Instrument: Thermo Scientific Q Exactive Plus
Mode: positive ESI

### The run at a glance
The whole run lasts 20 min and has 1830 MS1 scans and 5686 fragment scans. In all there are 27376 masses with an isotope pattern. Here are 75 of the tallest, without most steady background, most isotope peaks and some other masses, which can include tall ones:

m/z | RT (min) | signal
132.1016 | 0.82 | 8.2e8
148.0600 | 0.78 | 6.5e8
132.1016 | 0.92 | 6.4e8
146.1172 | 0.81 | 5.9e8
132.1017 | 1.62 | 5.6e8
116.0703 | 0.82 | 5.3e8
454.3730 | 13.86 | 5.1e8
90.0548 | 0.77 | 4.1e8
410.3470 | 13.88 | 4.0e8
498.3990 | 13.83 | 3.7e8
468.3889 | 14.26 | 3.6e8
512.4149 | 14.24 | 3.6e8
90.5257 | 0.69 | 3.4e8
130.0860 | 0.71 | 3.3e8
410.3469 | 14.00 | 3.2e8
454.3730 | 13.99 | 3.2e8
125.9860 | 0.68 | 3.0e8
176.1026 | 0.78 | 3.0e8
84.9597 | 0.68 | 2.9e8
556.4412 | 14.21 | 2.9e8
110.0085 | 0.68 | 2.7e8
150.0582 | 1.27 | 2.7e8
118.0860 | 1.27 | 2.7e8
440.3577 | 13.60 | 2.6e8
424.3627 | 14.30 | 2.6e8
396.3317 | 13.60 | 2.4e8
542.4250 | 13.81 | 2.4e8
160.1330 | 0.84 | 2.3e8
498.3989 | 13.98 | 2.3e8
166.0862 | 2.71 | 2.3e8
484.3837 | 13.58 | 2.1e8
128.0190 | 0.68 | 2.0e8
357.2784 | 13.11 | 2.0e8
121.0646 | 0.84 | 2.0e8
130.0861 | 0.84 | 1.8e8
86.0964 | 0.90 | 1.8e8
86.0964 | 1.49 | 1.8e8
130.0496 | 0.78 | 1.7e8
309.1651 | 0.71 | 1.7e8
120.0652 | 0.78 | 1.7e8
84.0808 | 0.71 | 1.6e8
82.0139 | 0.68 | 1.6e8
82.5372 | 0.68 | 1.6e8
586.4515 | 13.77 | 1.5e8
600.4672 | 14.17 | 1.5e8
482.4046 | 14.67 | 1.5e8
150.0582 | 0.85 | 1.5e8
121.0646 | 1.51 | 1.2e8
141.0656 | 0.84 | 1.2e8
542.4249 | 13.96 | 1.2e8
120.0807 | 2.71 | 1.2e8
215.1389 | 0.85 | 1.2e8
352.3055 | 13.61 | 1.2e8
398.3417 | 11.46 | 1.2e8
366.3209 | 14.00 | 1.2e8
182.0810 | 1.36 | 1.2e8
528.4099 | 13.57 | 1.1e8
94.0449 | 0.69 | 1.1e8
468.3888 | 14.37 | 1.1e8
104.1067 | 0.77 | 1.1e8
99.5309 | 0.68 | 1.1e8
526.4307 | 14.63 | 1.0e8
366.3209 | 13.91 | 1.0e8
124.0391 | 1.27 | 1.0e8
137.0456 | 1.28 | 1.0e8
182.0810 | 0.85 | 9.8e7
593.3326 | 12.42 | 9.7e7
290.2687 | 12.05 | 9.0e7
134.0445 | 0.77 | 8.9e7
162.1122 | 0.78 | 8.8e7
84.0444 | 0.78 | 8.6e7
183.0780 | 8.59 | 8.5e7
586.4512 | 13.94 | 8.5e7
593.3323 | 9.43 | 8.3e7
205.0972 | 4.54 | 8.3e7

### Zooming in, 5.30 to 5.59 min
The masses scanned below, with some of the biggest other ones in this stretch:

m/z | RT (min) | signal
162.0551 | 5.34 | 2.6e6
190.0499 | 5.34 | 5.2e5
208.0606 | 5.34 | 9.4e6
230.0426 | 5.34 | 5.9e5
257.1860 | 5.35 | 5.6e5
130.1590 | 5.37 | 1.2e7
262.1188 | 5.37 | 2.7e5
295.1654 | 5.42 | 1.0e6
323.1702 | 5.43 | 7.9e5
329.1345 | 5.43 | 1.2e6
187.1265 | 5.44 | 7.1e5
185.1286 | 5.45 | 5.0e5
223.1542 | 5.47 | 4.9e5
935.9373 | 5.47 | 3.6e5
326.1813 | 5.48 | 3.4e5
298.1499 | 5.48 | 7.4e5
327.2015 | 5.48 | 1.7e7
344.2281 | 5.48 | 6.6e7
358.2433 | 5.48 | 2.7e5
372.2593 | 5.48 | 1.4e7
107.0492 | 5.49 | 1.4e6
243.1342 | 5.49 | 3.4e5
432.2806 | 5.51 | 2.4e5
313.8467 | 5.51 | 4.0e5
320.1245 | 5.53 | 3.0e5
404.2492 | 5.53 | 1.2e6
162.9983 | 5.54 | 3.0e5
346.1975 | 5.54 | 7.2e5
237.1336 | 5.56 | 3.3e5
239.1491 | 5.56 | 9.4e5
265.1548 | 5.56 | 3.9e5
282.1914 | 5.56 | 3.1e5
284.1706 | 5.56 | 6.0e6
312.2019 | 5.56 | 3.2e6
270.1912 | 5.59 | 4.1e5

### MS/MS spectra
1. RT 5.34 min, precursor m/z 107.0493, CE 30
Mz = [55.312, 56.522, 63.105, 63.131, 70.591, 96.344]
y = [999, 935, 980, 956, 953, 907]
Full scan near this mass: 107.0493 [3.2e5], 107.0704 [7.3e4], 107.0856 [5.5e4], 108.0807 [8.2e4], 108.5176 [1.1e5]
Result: Composition C7H7O+; not identified further. Possibly formed in the source. Much of the strong signal is not assigned to this ion.

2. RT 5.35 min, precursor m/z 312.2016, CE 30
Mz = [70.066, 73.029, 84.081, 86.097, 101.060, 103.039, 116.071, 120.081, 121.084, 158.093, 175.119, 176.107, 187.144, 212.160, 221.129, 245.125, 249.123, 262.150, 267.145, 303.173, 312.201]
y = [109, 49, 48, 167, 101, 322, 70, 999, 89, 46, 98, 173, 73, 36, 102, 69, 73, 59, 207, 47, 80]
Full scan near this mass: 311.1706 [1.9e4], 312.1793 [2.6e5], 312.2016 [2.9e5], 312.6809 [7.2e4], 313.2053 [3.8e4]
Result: Composition C13H30NO7+; not identified further. A better scan would help confirm this. The spectrum may be mixed.
Peak formulas, by exact mass: 73.029: C3H5O2+ | 101.060: C5H9O2+ | 103.039: C4H7O3+ | 267.145: C11H23O7+ (loss of C2H7N) | 312.201: C13H30NO7+ (precursor)

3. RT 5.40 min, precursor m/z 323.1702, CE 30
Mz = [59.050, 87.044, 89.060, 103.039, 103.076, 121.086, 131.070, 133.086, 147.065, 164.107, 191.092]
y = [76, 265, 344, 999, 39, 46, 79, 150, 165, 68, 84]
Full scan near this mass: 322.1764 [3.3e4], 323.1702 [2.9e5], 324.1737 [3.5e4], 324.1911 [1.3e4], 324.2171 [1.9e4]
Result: Composition C14H27O8+; not identified further.
Peak formulas, by exact mass: 59.050: C3H7O+ | 87.044: C4H7O2+ | 89.060: C4H9O2+ | 103.039: C4H7O3+ | 121.086: C5H13O3+ | 131.070: C6H11O3+ | 147.065: C6H11O4+ | 191.092: C8H15O5+

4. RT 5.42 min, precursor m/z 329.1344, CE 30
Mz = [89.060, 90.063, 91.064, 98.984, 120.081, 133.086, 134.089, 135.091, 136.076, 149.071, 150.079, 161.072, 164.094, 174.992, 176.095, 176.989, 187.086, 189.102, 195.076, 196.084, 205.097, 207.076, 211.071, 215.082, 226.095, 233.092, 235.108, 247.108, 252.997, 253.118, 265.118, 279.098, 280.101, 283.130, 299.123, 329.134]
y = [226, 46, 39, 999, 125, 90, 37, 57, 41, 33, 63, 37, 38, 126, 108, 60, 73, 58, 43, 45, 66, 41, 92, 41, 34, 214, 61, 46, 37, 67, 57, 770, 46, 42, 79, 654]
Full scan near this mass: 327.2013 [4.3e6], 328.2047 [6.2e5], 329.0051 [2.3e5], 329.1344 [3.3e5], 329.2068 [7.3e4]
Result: Ion C14H21N2O7+, likely [M+H]+ of C14H20N2O7; structure open. A better scan would help confirm this. The spectrum may be mixed.
Peak formulas, by exact mass: 89.060: C4H9O2+ | 120.081: C8H10N+ | 136.076: C8H10NO+ | 176.095: C10H12N2O+• | 187.086: C11H11N2O+ | 189.102: C11H13N2O+ | 195.076: C9H11N2O3+ | 205.097: C11H13N2O2+ | 207.076: C10H11N2O3+ | 211.071: C9H11N2O4+ | 215.082: C12H11N2O2+ | 233.092: C12H13N2O3+ | 235.108: C12H15N2O3+ (loss of C2H6O4) | 247.108: C13H15N2O3+ | 253.118: C12H17N2O4+ (loss of C2H4O3) | 265.118: C13H17N2O4+ (loss of CH2O2 + H2O) | 279.098: C13H15N2O5+ | 283.130: C13H19N2O5+ (loss of CH2O2) | 299.123: C13H19N2O6+ (loss of CH2O) | 329.134: C14H21N2O7+ (precursor)
Ranked candidates for C14H20N2O7 [M+H]+: CC=C(NC1=C(OC)C(=NCC(=O)O)CC(O)(CO)C1)C(=O)O 17% | COC1=C(NC(C(=O)O)C(C)O)C=C(CO)CC1=NCC(=O)O (in silico) 6% | not listed 77%

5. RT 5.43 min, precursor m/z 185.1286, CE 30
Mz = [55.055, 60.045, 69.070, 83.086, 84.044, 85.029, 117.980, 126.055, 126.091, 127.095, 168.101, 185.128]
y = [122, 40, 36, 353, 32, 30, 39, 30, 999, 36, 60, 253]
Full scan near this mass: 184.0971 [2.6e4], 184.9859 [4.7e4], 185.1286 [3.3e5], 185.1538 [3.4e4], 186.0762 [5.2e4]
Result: Composition C9H17N2O2+; not identified further.
Peak formulas, by exact mass: 55.055: C4H7+ | 83.086: C6H11+ | 126.091: C7H12NO+ (loss of C2H5NO) | 168.101: C9H14NO2+ (loss of NH3) | 185.128: C9H17N2O2+ (precursor)

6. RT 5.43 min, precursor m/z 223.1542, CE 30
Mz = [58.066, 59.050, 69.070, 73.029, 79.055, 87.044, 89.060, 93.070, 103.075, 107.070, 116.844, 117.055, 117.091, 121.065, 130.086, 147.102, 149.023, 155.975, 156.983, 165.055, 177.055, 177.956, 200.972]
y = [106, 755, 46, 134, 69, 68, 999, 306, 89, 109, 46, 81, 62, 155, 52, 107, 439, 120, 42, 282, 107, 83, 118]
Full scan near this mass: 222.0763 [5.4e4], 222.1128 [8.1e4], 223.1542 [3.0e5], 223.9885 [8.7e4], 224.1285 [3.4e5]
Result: Ion C10H23O5+, likely [M+H]+ of C10H22O5; structure open. Class: Organooxygen compounds.
Peak formulas, by exact mass: 59.050: C3H7O+ | 69.070: C5H9+ | 73.029: C3H5O2+ | 79.055: C6H7+ | 87.044: C4H7O2+ | 89.060: C4H9O2+ | 93.070: C7H9+ | 103.075: C5H11O2+ | 107.070: C4H11O3+ | 117.055: C5H9O3+ | 117.091: C6H13O2+ | 121.065: C8H9O+ | 147.102: C7H15O3+ (loss of C3H8O2)
Ranked candidates for C10H22O5 [M+H]+: CC(O)COC(C)COCCOCCO (in silico) 13% | 2-[2-[2-(2-hydroxyethoxy)ethoxy]propoxy]propan-1-ol, CC(CO)OCC(C)OCCOCCO 4% | Tetraglyme, COCCOCCOCCOCCOC 4% | not listed 79%

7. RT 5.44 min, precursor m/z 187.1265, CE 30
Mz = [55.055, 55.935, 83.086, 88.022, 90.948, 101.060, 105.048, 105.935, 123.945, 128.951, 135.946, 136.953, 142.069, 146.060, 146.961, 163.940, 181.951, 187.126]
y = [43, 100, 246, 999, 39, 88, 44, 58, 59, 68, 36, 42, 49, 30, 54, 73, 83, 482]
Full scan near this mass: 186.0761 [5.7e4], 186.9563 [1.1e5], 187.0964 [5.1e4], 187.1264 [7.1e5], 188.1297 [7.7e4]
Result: [M+H]+ of C9H18N2S; a weak lead is 3-cyclohexyl-1,1-dimethylthiourea, CN(C)C(=S)NC1CCCCC1 or something close to it.
Peak formulas, by exact mass: 55.055: C4H7+ | 83.086: C6H11+ | 88.022: C3H6NS+ (loss of C6H13N) | 105.048: C3H9N2S+ (loss of C6H10) | 142.069: C7H12NS+ (loss of C2H7N) | 187.126: C9H19N2S+ (precursor)
Ranked candidates for C9H18N2S [M+H]+: 3-cyclohexyl-1,1-dimethylthiourea, CN(C)C(=S)NC1CCCCC1 47% | not listed 53%

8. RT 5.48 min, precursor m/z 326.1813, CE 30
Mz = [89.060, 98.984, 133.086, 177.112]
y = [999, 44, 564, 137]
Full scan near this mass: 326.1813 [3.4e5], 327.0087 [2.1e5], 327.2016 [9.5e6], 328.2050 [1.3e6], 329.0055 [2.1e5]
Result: Composition C13H28NO8+; not identified further.
Peak formulas, by exact mass: 89.060: C4H9O2+ | 177.112: C8H17O4+

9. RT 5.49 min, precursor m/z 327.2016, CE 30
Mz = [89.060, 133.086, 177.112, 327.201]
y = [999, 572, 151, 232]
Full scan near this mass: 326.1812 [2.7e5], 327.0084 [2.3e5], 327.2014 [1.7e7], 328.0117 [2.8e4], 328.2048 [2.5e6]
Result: Composition C14H31O8+; not identified further. Class: Organooxygen compounds.
Peak formulas, by exact mass: 89.060: C4H9O2+ | 177.112: C8H17O4+ | 327.201: C14H31O8+ (precursor)

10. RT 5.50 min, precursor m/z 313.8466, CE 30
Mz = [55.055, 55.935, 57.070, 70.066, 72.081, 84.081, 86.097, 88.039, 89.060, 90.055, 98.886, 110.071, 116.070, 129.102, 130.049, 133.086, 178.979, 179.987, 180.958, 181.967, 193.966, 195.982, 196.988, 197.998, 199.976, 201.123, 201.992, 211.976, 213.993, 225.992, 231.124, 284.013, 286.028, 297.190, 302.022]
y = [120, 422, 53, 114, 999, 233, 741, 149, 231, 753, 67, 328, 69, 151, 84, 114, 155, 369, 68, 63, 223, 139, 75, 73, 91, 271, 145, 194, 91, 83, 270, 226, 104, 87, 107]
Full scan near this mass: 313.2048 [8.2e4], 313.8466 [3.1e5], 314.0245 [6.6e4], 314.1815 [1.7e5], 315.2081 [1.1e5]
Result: By mass alone: 110.071 C5H8N3+, 90.055 C3H8NO2+, 89.060 C4H9O2+, 88.039 C3H6NO2+, 86.097 C5H12N+, 84.081 C5H10N+, 72.081 C4H10N+, 57.070 C4H9+, 55.055 C4H7+. Possible markers: 110.071 (histidine immonium), 89.060 (polyethylene glycol unit), 86.097 (leucine or isoleucine immonium). No confident formula. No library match. The spectrum may be mixed.

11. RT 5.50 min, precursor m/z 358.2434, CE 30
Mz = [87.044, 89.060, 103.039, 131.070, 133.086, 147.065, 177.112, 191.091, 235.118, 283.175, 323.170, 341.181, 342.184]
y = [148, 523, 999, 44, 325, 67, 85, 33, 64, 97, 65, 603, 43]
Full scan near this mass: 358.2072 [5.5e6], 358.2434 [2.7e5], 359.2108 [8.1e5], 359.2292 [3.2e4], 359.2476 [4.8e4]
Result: Ion formula probably C15H36NO8+. The spectrum may be mixed.
Peak formulas, by exact mass: 87.044: C4H7O2+ | 89.060: C4H9O2+ | 103.039: C4H7O3+ | 131.070: C6H11O3+ | 147.065: C6H11O4+ | 177.112: C8H17O4+ | 283.175: C12H27O7+ (loss of C3H9NO)

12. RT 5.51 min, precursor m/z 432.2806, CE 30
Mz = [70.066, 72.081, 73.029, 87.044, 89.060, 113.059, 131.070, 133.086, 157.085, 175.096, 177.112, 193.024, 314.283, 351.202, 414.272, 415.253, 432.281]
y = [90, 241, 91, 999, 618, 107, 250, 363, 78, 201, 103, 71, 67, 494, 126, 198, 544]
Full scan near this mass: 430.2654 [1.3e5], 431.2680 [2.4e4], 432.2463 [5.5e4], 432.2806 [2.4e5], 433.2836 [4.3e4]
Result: Ion formula probably C18H42NO10+.
Peak formulas, by exact mass: 73.029: C3H5O2+ | 87.044: C4H7O2+ | 89.060: C4H9O2+ | 113.059: C6H9O2+ | 131.070: C6H11O3+ | 157.085: C8H13O3+ | 175.096: C8H15O4+ | 177.112: C8H17O4+ | 351.202: C16H31O8+ | 414.272: C18H40NO9+ (loss of H2O) | 415.253: C18H39O10+ (loss of NH3) | 432.281: C18H42NO10+ (precursor)

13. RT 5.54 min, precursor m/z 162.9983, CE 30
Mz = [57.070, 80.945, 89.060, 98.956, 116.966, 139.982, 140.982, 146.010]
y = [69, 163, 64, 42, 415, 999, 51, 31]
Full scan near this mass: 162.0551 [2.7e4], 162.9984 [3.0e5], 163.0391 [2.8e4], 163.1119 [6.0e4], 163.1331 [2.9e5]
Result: Reads as inorganic or metal-containing ion. The spectrum may be mixed.

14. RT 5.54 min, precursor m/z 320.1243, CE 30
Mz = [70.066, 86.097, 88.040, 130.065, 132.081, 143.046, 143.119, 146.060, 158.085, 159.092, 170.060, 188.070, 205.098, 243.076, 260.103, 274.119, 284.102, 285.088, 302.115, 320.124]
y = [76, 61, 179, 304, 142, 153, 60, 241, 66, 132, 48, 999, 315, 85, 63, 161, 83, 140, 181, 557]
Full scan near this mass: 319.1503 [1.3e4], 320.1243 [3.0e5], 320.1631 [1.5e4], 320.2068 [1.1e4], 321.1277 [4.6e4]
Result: [M+H]+ of C15H17N3O5; a weak lead is aspartyltryptophan, NC(CC(=O)O)C(=O)NC(Cc1c[nH]c2ccccc12)C(=O)O or something close to it. Class: Carboxylic acids and derivatives.
Peak formulas, by exact mass: 70.066: C4H8N+ | 86.097: C5H12N+ | 88.040: C3H6NO2+ | 130.065: C9H8N+ | 132.081: C9H10N+ | 143.046: C5H7N2O3+ | 146.060: C9H8NO+ | 159.092: C10H11N2+ | 170.060: C11H8NO+ | 188.070: C11H10NO2+ | 205.098: C11H13N2O2+ | 243.076: C13H11N2O3+ (loss of C2H7NO2) | 260.103: C13H14N3O3+ (loss of C2H4O2) | 274.119: C14H16N3O3+ (loss of CH2O2) | 284.102: C15H14N3O3+ (loss of 2 H2O) | 285.088: C15H13N2O4+ (loss of H2O + NH3) | 320.124: C15H18N3O5+ (precursor)

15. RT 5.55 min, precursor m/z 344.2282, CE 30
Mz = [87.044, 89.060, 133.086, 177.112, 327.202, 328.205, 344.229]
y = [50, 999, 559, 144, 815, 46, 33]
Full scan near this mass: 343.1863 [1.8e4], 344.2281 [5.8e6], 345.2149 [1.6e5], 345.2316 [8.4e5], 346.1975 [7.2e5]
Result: Best structure, with high confidence: heptaethylene glycol, OCCOCCOCCOCCOCCOCCOCCO (C14H30O8, [M+NH4]+). Class: Organooxygen compounds.
Peak formulas, by exact mass: 87.044: C4H7O2+ | 89.060: C4H9O2+ | 177.112: C8H17O4+ | 327.202: C14H31O8+ (loss of NH3) | 344.229: C14H34NO8+ (precursor)
Ranked candidates for C14H30O8 [M+NH4]+: heptaethylene glycol, OCCOCCOCCOCCOCCOCCOCCO 96% | not listed 4%

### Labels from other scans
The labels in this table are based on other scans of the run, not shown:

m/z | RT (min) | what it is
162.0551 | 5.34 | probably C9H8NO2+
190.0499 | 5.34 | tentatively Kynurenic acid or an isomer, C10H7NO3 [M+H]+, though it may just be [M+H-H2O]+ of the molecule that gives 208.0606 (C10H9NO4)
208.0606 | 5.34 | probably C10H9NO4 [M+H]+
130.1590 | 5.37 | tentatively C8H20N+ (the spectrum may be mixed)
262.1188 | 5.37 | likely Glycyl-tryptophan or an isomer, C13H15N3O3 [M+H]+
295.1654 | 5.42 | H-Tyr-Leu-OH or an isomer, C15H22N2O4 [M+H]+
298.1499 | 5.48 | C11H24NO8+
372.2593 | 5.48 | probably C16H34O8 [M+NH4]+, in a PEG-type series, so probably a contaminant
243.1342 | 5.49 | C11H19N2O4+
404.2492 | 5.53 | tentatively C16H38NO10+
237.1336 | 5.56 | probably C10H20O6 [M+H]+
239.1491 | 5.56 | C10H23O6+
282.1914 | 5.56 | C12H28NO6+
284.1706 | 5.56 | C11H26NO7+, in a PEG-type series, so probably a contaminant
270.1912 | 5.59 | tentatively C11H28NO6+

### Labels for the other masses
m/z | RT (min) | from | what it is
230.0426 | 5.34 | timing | probably [M+Na]+ of the molecule that gives 208.0606 (C10H9NO4)
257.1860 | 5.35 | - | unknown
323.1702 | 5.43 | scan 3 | C14H27O8+
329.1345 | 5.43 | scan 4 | probably C14H20N2O7 [M+H]+ (the spectrum may be mixed)
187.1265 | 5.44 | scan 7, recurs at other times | tentatively 3-cyclohexyl-1,1-dimethylthiourea or an isomer, C9H18N2S [M+H]+ (perhaps background, or a peak's tail)
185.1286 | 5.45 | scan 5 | C9H17N2O2+
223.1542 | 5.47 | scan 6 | probably C10H22O5 [M+H]+
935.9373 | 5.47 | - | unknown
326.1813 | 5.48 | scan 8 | C13H28NO8+
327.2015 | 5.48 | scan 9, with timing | probably [M+H]+ of the molecule that gives 344.2281 (heptaethylene glycol), usually a lab contaminant
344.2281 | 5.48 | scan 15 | heptaethylene glycol, C14H30O8 [M+NH4]+, usually a lab contaminant
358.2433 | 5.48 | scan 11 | tentatively C15H36NO8+ (the spectrum may be mixed)
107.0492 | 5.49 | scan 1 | probably C7H7O+ (the spectrum may be mixed)
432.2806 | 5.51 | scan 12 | tentatively C18H42NO10+
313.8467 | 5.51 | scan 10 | unknown
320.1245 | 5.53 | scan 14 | tentatively aspartyltryptophan or an isomer, C15H17N3O5 [M+H]+
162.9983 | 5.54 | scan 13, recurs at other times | probably an inorganic or metal-containing ion (perhaps background, or a peak's tail)
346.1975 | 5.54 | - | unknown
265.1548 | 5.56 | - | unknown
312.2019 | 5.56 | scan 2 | probably C13H30NO7+ (the spectrum may be mixed)

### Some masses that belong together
- At 5.34 min, 2 masses probably come from one molecule, C10H9NO4: 208.0606 [M+H]+ and 230.0426 [M+Na]+.
- At 5.48 min, 2 masses probably come from one molecule, heptaethylene glycol (C14H30O8), usually a lab contaminant: 344.2281 [M+NH4]+ and 327.2015 [M+H]+.